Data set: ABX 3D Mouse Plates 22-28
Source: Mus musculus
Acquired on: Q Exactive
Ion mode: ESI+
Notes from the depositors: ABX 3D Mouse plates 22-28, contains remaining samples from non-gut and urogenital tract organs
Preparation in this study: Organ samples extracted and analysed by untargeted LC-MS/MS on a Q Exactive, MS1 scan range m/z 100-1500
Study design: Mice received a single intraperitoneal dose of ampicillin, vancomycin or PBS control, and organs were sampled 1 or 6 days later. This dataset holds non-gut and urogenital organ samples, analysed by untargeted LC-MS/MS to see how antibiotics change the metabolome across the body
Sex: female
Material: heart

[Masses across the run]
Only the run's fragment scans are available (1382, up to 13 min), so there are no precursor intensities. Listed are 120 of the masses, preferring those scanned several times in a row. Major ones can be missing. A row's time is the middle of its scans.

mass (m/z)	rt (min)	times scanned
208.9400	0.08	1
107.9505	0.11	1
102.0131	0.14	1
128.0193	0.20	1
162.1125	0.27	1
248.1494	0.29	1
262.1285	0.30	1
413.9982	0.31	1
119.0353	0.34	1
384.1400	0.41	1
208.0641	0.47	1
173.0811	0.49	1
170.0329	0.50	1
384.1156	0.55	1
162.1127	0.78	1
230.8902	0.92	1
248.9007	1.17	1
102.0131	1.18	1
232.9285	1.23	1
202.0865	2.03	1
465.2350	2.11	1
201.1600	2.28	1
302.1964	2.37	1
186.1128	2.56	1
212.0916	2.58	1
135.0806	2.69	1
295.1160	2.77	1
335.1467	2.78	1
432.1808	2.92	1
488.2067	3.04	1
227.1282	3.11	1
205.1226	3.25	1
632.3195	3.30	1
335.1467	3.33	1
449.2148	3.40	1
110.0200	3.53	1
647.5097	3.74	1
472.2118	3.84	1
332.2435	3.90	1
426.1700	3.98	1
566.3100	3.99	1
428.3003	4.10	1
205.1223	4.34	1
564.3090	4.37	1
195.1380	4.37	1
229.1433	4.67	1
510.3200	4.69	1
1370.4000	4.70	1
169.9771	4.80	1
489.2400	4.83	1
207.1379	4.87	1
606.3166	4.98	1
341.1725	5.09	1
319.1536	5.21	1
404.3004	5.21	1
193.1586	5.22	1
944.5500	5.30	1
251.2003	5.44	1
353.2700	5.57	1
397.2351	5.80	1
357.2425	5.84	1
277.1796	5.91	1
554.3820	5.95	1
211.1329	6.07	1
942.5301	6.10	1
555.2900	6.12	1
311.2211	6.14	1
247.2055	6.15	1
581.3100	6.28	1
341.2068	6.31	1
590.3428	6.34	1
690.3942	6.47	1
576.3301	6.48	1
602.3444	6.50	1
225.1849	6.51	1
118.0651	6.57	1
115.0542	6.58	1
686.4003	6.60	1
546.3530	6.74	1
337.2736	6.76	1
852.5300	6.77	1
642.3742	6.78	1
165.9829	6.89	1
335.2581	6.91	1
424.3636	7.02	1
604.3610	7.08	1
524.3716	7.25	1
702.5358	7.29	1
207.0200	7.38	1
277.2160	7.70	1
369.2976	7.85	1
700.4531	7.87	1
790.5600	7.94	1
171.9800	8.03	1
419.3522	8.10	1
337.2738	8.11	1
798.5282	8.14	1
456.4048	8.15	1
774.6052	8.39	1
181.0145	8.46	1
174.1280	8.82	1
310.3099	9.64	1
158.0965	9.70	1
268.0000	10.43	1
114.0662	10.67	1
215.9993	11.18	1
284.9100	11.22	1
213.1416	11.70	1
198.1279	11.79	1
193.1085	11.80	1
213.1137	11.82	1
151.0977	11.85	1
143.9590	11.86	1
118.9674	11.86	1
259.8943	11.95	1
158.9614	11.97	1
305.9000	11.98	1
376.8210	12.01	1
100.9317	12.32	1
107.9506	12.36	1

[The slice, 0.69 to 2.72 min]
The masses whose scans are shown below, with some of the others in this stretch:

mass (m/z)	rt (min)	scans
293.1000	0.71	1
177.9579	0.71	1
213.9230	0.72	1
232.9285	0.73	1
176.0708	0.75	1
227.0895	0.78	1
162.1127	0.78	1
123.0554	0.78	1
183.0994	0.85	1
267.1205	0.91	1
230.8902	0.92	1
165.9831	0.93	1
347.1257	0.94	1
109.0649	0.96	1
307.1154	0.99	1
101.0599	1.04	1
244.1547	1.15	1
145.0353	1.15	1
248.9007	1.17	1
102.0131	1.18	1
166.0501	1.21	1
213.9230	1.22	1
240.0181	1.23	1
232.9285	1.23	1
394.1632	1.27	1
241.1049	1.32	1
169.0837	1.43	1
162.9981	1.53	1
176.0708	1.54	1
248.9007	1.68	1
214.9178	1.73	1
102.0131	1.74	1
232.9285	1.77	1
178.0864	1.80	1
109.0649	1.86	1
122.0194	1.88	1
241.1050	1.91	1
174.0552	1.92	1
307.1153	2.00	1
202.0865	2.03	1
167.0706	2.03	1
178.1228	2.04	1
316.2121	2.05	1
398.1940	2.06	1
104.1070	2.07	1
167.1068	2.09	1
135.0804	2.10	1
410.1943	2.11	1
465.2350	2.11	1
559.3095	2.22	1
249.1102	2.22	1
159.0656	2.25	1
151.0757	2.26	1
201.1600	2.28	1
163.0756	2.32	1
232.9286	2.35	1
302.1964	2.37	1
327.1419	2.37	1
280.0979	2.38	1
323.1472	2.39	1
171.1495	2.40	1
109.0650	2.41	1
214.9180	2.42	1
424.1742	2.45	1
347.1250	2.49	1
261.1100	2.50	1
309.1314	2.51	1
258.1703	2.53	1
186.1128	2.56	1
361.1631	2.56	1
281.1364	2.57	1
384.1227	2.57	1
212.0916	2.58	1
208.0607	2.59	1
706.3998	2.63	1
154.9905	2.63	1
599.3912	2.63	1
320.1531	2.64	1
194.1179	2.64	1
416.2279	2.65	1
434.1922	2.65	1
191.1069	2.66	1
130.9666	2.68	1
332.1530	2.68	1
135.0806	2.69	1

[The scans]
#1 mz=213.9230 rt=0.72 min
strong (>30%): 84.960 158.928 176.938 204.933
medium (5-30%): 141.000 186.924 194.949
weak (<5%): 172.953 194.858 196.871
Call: Likely inorganic or metal-containing ion. Confidence 0.80.

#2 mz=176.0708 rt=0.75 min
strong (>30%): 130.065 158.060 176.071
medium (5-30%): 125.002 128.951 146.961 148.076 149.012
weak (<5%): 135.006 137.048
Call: Composition C10H10NO2+; not identified further. This scan alone may not settle the call. Confidence 0.98.
Peak formulas, by exact mass:
- m/z 176.071 C10H10NO2+ (precursor)
- m/z 158.060 C10H8NO+ loss of H2O
- m/z 148.076 C9H10NO+ loss of CO
- m/z 130.065 C9H8N+ loss of CH2O2

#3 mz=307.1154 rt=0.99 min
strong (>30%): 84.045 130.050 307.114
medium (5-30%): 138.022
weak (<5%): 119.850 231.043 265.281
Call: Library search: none. No formula scored well. Small ions: 130.050 C5H8NO3+, 84.045 C4H6NO+.

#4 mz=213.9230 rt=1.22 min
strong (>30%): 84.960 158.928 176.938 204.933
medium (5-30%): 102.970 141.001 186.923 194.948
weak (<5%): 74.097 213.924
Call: Likely inorganic or metal-containing ion. Confidence 0.80.

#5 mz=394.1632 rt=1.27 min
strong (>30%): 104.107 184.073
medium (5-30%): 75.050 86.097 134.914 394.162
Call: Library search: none. Ranked ion formulas (unconfirmed): C23H24NO5+ 0.10. Small ions: 104.107 C5H14NO+, 86.097 C5H12N+.

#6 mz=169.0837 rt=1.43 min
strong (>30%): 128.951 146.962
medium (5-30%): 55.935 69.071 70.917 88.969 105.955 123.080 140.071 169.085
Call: Likely inorganic or metal-containing ion. Confidence 0.80.

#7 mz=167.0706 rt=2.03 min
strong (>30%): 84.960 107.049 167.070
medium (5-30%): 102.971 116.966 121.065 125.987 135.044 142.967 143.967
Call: Likely calcium adduct ion: CaC3H15N2O3+. Confidence 0.61.

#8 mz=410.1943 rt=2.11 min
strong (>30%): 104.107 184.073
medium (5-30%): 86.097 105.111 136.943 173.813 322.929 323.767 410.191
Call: Tentatively the lipid LPC 9:1;O2 (C17H34NO9P, [M+H-H2O]+). Confidence 0.56.
Peak formulas, by exact mass:
- m/z 410.191 C17H33NO8P+ (precursor)
- m/z 184.073 C5H15NO4P+
- m/z 104.107 C5H14NO+
- m/z 86.097 C5H12N+

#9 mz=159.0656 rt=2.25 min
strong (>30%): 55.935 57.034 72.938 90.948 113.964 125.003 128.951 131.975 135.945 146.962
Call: Ion formula probably C7H11O4+. This scan alone may not settle the call. Some main peaks are unassigned, so the spectrum may be mixed.

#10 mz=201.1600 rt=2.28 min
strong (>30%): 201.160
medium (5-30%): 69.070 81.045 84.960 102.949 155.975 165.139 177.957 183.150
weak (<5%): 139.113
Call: Ion formula probably C10H21N2O2+. Confidence 0.66.
Peak formulas, by exact mass:
- m/z 201.160 C10H21N2O2+ (precursor)
- m/z 183.150 C10H19N2O+ loss of H2O
- m/z 165.139 C10H17N2+ loss of 2 H2O
- m/z 139.113 C9H15O+ loss of CH6N2O
- m/z 81.045 C4H5N2+
- m/z 69.070 C5H9+

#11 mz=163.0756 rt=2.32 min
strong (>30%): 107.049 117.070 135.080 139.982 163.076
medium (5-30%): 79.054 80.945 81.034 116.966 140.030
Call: Composition C10H11O2+; not identified further. This scan alone may not settle the call. Confidence 0.98.
Peak formulas, by exact mass:
- m/z 163.076 C10H11O2+ (precursor)
- m/z 135.080 C9H11O+ loss of CO
- m/z 117.070 C9H9+ loss of CH2O2
- m/z 107.049 C7H7O+ loss of C3H4O
- m/z 81.034 C5H5O+ loss of C5H6O
- m/z 79.054 C6H7+ loss of C4H4O2

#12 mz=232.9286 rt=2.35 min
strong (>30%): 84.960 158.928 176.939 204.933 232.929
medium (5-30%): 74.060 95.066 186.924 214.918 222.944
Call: Likely inorganic or metal-containing ion. Confidence 0.80.

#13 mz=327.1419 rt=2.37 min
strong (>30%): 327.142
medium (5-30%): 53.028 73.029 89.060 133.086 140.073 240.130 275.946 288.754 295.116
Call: Ion formula probably C14H24NaO7+. The call may need more than this one scan. Confidence 0.52.
Peak formulas, by exact mass:
- m/z 327.142 C14H24NaO7+ (precursor)
- m/z 295.116 C13H20NaO6+ loss of CH4O
- m/z 133.086 C6H13O3+
- m/z 89.060 C4H9O2+
- m/z 73.029 C3H5O2+

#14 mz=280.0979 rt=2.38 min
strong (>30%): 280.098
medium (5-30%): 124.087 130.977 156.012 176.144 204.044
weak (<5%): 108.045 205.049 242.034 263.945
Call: [M+Na]+ of C12H19NO3S; best candidate, uncertain: CN(CCCc1ccccc1)CCS(=O)(=O)O. Confidence 0.66.
Peak formulas, by exact mass:
- m/z 280.098 C12H19NNaO3S+ (precursor)
- m/z 176.144 C12H18N+
- m/z 156.012 C6H6NO2S+
- m/z 130.977 C2H4NaO3S+
- m/z 108.045 C6H6NO+
Structure candidates for C12H19NO3S [M+Na]+, most likely first:
- CN(CCCc1ccccc1)CCS(=O)(=O)O: 66%
- other: 34%

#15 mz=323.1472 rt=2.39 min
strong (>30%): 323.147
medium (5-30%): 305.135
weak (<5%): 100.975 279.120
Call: Ion formula probably C15H24NaO6+. Confidence 0.64.
Peak formulas, by exact mass:
- m/z 323.147 C15H24NaO6+ (precursor)
- m/z 305.135 C15H22NaO5+ loss of H2O
- m/z 279.120 C13H20NaO5+ loss of C2H4O

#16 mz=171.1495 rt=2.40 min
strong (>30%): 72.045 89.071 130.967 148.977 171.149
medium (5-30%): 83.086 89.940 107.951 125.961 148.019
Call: Ion formula probably C9H19N2O+.

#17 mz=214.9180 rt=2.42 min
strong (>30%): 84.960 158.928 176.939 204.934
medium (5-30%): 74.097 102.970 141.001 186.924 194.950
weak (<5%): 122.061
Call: Likely inorganic or metal-containing ion. Confidence 0.80.

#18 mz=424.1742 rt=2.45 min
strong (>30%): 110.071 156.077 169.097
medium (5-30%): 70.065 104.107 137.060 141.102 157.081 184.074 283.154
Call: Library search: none. No formula scored well. Small ions: 169.097 C8H13N2O2+, 141.102 C7H13N2O+, 110.071 C5H8N3+, 104.107 C5H14NO+, 70.065 C4H8N+.

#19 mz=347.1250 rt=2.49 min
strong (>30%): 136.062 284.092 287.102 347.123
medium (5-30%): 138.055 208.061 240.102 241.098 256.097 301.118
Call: Ion formula probably C17H19N2O6+. Confidence 0.84.
Peak formulas, by exact mass:
- m/z 347.123 C17H19N2O6+ (precursor)
- m/z 301.118 C16H17N2O4+ loss of CH2O2
- m/z 287.102 C15H15N2O4+ loss of C2H4O2
- m/z 284.092 C16H14NO4+ loss of CH5NO2
- m/z 256.097 C15H14NO3+ loss of C2H5NO3
- m/z 241.098 C14H13N2O2+
- m/z 240.102 C15H14NO2+
- m/z 208.061 C10H10NO4+
- m/z 138.055 C7H8NO2+

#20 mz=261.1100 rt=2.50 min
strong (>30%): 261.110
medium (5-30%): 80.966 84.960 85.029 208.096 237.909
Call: Ion formula probably C13H18NaO4+.

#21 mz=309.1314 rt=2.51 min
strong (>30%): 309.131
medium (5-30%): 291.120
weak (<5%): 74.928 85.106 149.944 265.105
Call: Ion formula probably C14H22NaO6+. Confidence 0.66.
Peak formulas, by exact mass:
- m/z 309.131 C14H22NaO6+ (precursor)
- m/z 291.120 C14H20NaO5+ loss of H2O
- m/z 265.105 C12H18NaO5+ loss of C2H4O

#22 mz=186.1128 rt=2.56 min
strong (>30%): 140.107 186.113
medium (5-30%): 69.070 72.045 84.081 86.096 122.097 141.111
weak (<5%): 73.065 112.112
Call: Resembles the [M+H]+ spectrum of 2-methyl-2-(piperidin-1-yl)propanoic acid (CC(C)(C(=O)O)N1CCCCC1, m/z 172.1332); the precursor differs by +O -H2. That gives C9H15NO3 ([M+H]+). The link is tentative.
Peak formulas, by exact mass:
- m/z 186.113 C9H16NO3+ (precursor)
- m/z 140.107 C8H14NO+ loss of CH2O2
- m/z 86.096 C5H12N+
- m/z 84.081 C5H10N+
- m/z 72.045 C3H6NO+
- m/z 69.070 C5H9+

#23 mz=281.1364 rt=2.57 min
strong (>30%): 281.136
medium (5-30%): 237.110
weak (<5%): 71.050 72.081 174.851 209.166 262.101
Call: Ion formula probably C13H22NaO5+. This scan alone may not settle the call.

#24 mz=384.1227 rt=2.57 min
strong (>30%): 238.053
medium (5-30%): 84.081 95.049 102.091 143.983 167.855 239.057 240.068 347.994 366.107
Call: C16H22N3O6S+; most likely C16H21N3O6S as [M+H]+. No structure assigned. Confidence 0.92. Likely class: Carboxylic acids and derivatives.
Peak formulas, by exact mass:
- m/z 240.068 C11H14NO3S+
- m/z 238.053 C11H12NO3S+
- m/z 102.091 C5H12NO+
- m/z 95.049 C6H7O+
- m/z 84.081 C5H10N+

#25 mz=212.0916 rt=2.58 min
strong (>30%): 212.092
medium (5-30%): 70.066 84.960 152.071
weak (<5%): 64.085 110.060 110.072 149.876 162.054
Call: Ion formula probably C10H14NO4+. Confidence 0.84.
Peak formulas, by exact mass:
- m/z 212.092 C10H14NO4+ (precursor)
- m/z 152.071 C8H10NO2+ loss of C2H4O2
- m/z 110.060 C6H8NO+
- m/z 70.066 C4H8N+

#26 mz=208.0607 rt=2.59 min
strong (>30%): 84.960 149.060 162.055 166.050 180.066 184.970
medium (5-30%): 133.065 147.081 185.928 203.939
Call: Composition C10H10NO4+; not identified further. Confidence 0.99.
Peak formulas, by exact mass:
- m/z 180.066 C9H10NO3+ loss of CO
- m/z 166.050 C8H8NO3+ loss of C2H2O
- m/z 162.055 C9H8NO2+ loss of CH2O2
- m/z 149.060 C9H9O2+ loss of CHNO2
- m/z 133.065 C9H9O+ loss of CHNO3

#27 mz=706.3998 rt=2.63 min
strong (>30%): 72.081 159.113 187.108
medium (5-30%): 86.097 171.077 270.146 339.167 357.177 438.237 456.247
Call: C30H56N7O12+; most likely C30H55N7O12 as [M+H]+. No structure assigned. Confidence 0.73.
Peak formulas, by exact mass:
- m/z 438.237 C22H34N2O7+•
- m/z 187.108 C8H15N2O3+
- m/z 171.077 C7H11N2O3+
- m/z 159.113 C7H15N2O2+
- m/z 86.097 C5H12N+
- m/z 72.081 C4H10N+
Structure candidates for C30H55N7O12 [M+H]+, most likely first:
- CC(C)CC(NC(=O)C(NC(=O)C(CO)NC(=O)C(NC(=O)C(NC(=O)C(N)CO)C(C)C)C(C)O)C(C)C)C(=O)NC(C(=O)O)C(C)O (in silico): 17%
- other: 83%

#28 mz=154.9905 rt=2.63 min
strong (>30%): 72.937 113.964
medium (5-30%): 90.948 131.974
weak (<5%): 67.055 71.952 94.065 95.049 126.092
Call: Likely inorganic or metal-containing ion. Confidence 0.80.

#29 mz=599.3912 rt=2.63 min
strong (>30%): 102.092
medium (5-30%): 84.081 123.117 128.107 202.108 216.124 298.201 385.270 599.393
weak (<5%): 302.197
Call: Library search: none. Ranked ion formulas (unconfirmed): C31H55N2O9+ 0.10. Small ions: 128.107 C7H14NO+, 123.117 C9H15+, 102.092 C5H12NO+, 84.081 C5H10N+.

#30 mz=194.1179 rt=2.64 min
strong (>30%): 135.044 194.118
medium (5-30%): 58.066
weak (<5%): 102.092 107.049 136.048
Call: [M]+ of C11H16NO2; best candidate, uncertain: (4-carboxyphenyl)methyl-trimethylazanium, C[N+](C)(C)Cc1ccc(C(=O)O)cc1. Confidence 0.58.
Peak formulas, by exact mass:
- m/z 194.118 C11H16NO2+ (precursor)
- m/z 135.044 C8H7O2+ loss of C3H9N
- m/z 107.049 C7H7O+ loss of C4H9NO
- m/z 58.066 C3H8N+
Structure candidates for C11H16NO2 [M]+, most likely first:
- (4-carboxyphenyl)methyl-trimethylazanium, C[N+](C)(C)Cc1ccc(C(=O)O)cc1: 58%
- (3-carboxyphenyl)methyl-trimethylazanium, C[N+](C)(C)Cc1cccc(C(=O)O)c1: 6%
- other: 36%

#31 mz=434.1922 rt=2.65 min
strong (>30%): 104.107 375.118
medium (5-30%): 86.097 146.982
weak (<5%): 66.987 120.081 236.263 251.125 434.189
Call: Tentatively the lipid LPC 9:1;O (C17H34NO8P, [M+Na]+). Confidence 0.51.
Peak formulas, by exact mass:
- m/z 434.189 C17H34NNaO8P+ (precursor)
- m/z 375.118 C14H25NaO8P+ loss of C3H9N
- m/z 251.125 C12H20NaO4+
- m/z 146.982 C2H5NaO4P+
- m/z 104.107 C5H14NO+
- m/z 86.097 C5H12N+

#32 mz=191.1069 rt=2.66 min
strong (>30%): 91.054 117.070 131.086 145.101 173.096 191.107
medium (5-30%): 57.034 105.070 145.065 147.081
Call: Composition C12H15O2+; not identified further. Confidence 1.00.
Peak formulas, by exact mass:
- m/z 191.107 C12H15O2+ (precursor)
- m/z 173.096 C12H13O+ loss of H2O
- m/z 147.081 C10H11O+ loss of C2H4O
- m/z 145.101 C11H13+ loss of CH2O2
- m/z 145.065 C10H9O+ loss of C2H6O
- m/z 131.086 C10H11+ loss of C2H4O2
- m/z 117.070 C9H9+ loss of C3H6O2
- m/z 105.070 C8H9+ loss of C4H6O2
- m/z 91.054 C7H7+
- m/z 57.034 C3H5O+

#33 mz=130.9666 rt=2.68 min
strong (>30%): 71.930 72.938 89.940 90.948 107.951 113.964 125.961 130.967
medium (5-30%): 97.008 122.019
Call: Likely iron adduct ion: FeC2H5NO2+. Confidence 0.97.

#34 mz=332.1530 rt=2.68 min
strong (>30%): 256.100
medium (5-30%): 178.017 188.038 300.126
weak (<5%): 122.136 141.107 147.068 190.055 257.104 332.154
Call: Ion formula probably C15H26NO5S+. Another ion of the same compound would help confirm this. Confidence 0.59.
Peak formulas, by exact mass:
- m/z 332.154 C15H26NO5S+ (precursor)
- m/z 300.126 C14H22NO4S+ loss of CH4O
- m/z 256.100 C12H18NO3S+ loss of C3H8O2
- m/z 188.038 C7H10NO3S+
- m/z 178.017 C5H8NO4S+

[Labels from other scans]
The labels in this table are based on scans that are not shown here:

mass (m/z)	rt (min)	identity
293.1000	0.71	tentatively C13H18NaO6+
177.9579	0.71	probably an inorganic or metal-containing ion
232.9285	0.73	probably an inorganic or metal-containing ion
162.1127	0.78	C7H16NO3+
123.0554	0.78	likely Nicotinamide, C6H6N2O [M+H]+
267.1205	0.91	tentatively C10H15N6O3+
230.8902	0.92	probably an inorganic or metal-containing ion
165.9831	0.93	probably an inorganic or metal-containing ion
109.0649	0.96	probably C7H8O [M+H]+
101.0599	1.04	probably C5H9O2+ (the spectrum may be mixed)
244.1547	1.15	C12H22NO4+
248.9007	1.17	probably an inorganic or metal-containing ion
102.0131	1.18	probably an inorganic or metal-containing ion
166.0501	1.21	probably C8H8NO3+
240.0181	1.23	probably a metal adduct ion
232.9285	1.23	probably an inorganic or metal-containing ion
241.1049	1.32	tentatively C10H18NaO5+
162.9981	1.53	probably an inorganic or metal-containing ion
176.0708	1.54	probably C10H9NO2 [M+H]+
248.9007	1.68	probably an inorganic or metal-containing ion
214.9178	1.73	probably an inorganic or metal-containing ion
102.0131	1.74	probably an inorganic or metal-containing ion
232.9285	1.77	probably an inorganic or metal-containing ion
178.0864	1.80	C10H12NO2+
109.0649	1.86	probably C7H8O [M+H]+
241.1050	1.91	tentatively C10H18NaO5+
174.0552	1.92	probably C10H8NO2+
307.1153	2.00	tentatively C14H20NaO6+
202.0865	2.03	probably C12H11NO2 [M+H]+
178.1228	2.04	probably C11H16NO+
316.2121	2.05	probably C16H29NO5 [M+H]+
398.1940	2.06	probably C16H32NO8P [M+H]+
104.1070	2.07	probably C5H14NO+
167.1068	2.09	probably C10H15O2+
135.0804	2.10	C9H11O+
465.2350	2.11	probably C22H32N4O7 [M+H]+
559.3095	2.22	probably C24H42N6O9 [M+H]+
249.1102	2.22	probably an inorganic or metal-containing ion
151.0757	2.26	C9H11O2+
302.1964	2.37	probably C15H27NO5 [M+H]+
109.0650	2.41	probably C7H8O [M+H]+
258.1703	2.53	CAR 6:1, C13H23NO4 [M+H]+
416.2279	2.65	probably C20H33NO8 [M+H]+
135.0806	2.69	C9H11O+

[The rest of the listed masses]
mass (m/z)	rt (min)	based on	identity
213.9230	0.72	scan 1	probably an inorganic or metal-containing ion
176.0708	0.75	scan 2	probably C10H10NO2+
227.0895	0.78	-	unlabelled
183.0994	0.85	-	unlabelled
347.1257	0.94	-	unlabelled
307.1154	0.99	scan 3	unlabelled
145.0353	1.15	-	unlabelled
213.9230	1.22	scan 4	probably an inorganic or metal-containing ion
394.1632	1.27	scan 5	unlabelled
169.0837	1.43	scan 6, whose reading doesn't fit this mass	unlabelled
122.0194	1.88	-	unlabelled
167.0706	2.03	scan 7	probably a calcium adduct ion
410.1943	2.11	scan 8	tentatively LPC 9:1;O2, C17H34NO9P [M+H-H2O]+
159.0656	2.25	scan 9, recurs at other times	tentatively C7H11O4+ (the spectrum may be mixed) (perhaps background, or a peak's tail)
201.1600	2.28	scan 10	tentatively C10H21N2O2+
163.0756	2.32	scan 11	probably C10H11O2+
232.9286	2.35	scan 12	probably an inorganic or metal-containing ion
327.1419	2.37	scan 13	tentatively C14H24NaO7+
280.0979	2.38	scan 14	tentatively CN(CCCc1ccccc1)CCS(=O)(=O)O, C12H19NO3S [M+Na]+
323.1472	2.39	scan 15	tentatively C15H24NaO6+
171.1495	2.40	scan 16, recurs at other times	tentatively C9H19N2O+ (perhaps background, or a peak's tail)
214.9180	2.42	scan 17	probably an inorganic or metal-containing ion
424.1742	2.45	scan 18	unlabelled
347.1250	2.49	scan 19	tentatively C17H19N2O6+
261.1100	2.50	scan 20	tentatively C13H18NaO4+
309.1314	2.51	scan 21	tentatively C14H22NaO6+
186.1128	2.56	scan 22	probably C9H15NO3 [M+H]+
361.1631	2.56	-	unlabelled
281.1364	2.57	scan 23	tentatively C13H22NaO5+
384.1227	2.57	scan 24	probably C16H21N3O6S [M+H]+
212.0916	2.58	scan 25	tentatively C10H14NO4+
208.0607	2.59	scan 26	C10H10NO4+
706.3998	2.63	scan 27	probably C30H55N7O12 [M+H]+
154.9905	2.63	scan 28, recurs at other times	probably an inorganic or metal-containing ion (perhaps background, or a peak's tail)
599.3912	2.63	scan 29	unlabelled
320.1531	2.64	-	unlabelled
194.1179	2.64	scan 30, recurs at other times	tentatively (4-carboxyphenyl)methyl-trimethylazanium, C11H16NO2 [M]+, usually a lab contaminant (perhaps background, or a peak's tail)
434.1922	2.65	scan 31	tentatively LPC 9:1;O, C17H34NO8P [M+Na]+
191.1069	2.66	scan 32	C12H15O2+
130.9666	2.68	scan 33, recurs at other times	probably an iron adduct ion (perhaps background, or a peak's tail)
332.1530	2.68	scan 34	tentatively C15H26NO5S+